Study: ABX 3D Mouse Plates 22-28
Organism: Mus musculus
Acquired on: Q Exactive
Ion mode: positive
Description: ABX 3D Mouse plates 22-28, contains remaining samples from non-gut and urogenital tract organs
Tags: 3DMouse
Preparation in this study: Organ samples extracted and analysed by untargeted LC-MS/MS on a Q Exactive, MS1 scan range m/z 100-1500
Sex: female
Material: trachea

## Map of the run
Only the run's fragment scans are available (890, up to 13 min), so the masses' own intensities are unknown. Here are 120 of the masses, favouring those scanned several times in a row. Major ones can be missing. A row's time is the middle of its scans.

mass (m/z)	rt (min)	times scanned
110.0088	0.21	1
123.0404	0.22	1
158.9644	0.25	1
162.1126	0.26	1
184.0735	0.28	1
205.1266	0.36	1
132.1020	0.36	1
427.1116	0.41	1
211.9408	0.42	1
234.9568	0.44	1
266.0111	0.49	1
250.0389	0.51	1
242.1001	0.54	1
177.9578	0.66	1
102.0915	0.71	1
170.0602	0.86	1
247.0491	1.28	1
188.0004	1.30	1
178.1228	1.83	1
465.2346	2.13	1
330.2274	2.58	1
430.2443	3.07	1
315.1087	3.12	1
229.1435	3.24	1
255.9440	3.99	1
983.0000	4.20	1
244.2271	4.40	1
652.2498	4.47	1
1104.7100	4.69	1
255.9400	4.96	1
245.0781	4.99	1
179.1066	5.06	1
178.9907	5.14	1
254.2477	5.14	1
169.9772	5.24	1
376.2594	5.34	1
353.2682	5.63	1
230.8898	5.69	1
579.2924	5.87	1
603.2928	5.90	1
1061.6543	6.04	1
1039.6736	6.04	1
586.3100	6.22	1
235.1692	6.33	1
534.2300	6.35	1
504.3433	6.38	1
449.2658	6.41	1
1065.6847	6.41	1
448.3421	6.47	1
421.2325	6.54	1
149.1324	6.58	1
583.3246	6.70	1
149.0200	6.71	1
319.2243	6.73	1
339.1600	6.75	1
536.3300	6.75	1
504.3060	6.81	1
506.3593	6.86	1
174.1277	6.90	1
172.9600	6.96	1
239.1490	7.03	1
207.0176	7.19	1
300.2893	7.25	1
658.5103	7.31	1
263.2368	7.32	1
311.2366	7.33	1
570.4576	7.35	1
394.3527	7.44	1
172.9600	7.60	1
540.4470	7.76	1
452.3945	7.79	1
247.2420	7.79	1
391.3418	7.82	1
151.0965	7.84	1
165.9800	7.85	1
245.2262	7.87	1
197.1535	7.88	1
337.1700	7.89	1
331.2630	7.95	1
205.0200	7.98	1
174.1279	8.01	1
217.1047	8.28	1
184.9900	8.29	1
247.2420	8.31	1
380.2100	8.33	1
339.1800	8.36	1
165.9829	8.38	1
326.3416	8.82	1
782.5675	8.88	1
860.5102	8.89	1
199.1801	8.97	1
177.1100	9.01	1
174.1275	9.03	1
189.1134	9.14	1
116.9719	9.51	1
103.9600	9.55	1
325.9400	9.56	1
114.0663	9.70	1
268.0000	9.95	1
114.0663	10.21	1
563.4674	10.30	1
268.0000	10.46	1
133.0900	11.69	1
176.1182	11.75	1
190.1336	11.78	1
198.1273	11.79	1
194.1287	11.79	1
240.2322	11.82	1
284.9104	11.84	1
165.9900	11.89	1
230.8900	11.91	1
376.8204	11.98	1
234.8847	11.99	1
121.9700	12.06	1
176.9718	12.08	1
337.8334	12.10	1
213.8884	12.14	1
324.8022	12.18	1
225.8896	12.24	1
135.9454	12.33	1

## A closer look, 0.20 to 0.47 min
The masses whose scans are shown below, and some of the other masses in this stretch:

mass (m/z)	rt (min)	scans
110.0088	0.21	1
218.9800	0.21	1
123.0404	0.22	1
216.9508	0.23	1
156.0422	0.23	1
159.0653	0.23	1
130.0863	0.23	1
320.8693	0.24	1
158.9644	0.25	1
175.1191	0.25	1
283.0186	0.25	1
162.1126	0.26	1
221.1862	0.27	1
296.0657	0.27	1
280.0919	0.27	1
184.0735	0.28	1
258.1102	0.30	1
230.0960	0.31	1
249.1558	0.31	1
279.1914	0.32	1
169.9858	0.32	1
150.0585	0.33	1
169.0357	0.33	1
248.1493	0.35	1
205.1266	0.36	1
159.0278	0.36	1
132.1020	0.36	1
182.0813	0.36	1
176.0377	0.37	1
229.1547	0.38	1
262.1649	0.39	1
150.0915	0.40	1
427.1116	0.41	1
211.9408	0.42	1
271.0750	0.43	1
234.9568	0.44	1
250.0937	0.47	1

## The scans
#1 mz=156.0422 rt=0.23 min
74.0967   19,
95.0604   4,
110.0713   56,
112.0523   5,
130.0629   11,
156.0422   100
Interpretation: Likely inorganic or metal-containing ion. This scan alone may not settle the call. Estimated probability 0.78.

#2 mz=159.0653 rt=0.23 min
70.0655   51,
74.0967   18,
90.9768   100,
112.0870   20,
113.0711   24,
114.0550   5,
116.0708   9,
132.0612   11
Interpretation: Low-mass fragments fit 113.0711 C5H9N2O+. Formula: undetermined. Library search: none.

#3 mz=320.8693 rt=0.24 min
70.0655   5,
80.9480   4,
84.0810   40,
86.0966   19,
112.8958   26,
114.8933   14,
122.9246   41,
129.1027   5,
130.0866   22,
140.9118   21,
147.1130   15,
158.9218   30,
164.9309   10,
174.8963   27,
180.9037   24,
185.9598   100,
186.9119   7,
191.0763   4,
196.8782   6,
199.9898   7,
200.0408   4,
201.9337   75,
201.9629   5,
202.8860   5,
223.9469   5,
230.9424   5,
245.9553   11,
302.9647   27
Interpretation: Likely inorganic or metal-containing ion. Estimated probability 0.80.

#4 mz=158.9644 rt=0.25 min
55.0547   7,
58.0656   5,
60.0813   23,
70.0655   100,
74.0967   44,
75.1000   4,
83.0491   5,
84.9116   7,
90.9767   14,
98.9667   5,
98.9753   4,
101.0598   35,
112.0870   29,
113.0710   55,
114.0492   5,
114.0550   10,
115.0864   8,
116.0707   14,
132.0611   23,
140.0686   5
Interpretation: Formula: undetermined. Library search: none.

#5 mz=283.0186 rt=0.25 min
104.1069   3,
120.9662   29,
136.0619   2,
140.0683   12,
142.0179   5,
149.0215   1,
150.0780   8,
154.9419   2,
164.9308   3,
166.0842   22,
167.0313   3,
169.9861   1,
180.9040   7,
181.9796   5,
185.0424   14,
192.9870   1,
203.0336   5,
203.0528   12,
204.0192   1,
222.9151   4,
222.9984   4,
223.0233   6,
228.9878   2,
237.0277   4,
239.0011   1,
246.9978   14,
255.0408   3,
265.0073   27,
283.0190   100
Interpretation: Precursor loses H2O to 265.0073, 2 H2O to 246.9978, H3PO4 to 185.0424, C6H10O5 to 120.9662. Ion C6H13NaO9P+, likely [M+Na]+ of C6H13O9P; structure open.

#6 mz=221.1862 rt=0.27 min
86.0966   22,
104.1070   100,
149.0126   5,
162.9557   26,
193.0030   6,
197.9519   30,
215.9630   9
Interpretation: Low-mass fragments fit 104.1070 C5H14NO+, 86.0966 C5H12N+. Possible markers: 104.1070 (choline), 86.0966 (leucine or isoleucine immonium). Formula: undetermined. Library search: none.

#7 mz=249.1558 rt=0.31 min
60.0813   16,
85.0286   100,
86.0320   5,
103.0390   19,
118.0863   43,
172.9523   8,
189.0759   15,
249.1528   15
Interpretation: Ion formula probably C9H21N4O4+. This ion alone may not settle the call. Estimated probability 0.55.

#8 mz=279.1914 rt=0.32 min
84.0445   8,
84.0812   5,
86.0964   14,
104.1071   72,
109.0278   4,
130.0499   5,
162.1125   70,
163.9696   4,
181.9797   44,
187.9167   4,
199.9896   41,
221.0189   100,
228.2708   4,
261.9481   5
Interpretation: Ion formula C12H27N2O5+; adduct and structure open. This ion alone may not settle the call. Some main peaks are unassigned, so the spectrum may be mixed.

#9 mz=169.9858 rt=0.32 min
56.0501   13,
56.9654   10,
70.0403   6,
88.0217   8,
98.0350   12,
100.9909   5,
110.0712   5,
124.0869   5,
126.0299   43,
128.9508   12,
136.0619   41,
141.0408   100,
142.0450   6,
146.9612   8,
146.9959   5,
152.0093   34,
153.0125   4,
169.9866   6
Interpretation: Likely inorganic or metal-containing ion. This scan alone may not settle the call. Estimated probability 0.78.

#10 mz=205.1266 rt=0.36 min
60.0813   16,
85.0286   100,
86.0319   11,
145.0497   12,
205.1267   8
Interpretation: Ion formula C9H18NO4+; adduct and structure open. The selected precursor is its M+1 isotope peak. Estimated probability 0.98.

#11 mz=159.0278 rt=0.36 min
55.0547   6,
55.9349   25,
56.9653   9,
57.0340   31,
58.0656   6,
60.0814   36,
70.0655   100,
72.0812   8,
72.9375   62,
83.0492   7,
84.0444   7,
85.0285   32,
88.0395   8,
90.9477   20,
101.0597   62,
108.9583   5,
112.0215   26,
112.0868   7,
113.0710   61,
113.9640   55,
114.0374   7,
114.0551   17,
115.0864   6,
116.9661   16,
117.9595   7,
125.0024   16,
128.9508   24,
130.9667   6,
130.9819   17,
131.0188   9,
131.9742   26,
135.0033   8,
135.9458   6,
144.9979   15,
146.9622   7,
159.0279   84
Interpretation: Likely inorganic or metal-containing ion. This scan alone may not settle the call. Estimated probability 0.78.

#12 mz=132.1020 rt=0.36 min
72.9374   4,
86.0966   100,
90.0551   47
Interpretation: Precursor loses C3H6 to 90.0551, CH2O2 to 86.0966. [M+H]+ of C6H13NO2; a weak lead is Leucine, CC(C)CC(N)C(=O)O or something close to it. Estimated probability 0.55.

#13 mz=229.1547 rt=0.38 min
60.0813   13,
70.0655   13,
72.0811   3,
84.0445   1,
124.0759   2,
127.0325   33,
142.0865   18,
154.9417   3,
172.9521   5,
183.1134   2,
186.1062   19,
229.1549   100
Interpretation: Ion formula C11H21N2O3+; adduct and structure open. This scan alone may not settle the call.

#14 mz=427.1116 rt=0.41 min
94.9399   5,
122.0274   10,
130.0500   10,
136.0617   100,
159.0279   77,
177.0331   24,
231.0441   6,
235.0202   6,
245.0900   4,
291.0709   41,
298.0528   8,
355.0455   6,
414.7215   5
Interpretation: Low-mass fragments fit 136.0617 C5H6N5+, 130.0500 C5H8NO3+. Possible markers: 136.0617 (protonated adenine). Formula: undetermined. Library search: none.

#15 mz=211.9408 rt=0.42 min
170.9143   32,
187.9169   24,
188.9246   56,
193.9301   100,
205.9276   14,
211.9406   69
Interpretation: Likely inorganic or metal-containing ion. Estimated probability 0.80.

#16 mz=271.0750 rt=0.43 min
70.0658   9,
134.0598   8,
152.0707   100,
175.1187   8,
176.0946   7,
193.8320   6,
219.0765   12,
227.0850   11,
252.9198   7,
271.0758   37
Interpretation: Precursor loses CO2 to 227.0850. Ion formula probably C11H15N2O4S+. Estimated probability 0.72.
Ranked candidates for C11H14N2O4S [M+H]+: Cc1ncc(CO)c(C2NC(C(=O)O)CS2)c1O (33%); not listed (67%)

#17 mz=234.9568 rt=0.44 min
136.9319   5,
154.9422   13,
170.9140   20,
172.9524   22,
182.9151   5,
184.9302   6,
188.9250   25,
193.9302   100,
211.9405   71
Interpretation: Likely inorganic or metal-containing ion. Estimated probability 0.80.

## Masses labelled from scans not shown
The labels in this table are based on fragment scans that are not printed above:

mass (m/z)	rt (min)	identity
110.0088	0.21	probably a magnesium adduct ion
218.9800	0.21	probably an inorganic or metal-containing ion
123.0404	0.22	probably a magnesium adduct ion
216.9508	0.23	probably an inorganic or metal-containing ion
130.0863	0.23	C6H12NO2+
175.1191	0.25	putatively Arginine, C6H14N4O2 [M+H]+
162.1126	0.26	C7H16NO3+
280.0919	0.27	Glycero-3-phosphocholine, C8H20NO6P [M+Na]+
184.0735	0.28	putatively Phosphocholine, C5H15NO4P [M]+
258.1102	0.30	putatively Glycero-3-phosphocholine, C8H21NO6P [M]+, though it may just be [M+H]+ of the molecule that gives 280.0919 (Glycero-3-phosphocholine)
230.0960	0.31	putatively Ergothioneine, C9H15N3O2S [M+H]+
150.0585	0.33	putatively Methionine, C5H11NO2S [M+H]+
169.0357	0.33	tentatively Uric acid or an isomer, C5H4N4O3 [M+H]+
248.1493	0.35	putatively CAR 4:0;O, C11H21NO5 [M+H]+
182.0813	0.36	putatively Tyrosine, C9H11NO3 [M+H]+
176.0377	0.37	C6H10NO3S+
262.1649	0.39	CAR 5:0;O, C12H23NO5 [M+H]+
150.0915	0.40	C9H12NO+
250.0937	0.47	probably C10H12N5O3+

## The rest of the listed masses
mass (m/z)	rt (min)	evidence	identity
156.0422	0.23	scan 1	probably an inorganic or metal-containing ion
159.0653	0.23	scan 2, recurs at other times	unknown (perhaps background, or a peak's tail)
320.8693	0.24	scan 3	probably an inorganic or metal-containing ion
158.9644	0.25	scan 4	unknown
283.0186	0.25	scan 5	probably C6H13O9P [M+Na]+
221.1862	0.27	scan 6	unknown
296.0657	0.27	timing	probably [M+K]+ of the molecule that gives 280.0919 (Glycero-3-phosphocholine)
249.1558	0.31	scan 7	tentatively C9H21N4O4+
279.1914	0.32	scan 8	probably C12H27N2O5+ (the spectrum may be mixed)
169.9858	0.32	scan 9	probably an inorganic or metal-containing ion
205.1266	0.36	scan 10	perhaps an isotope peak of C9H18NO4+
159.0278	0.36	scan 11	probably an inorganic or metal-containing ion
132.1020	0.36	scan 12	tentatively Leucine or an isomer, C6H13NO2 [M+H]+
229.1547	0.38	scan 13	probably C11H21N2O3+
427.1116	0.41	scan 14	unknown
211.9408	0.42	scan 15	probably an inorganic or metal-containing ion
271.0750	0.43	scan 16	tentatively C11H15N2O4S+
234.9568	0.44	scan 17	probably an inorganic or metal-containing ion

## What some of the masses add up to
- At 0.27 min, 2 masses probably come from one molecule, Glycero-3-phosphocholine (C8H20NO6P): 280.0919 [M+Na]+ and 296.0657 [M+K]+.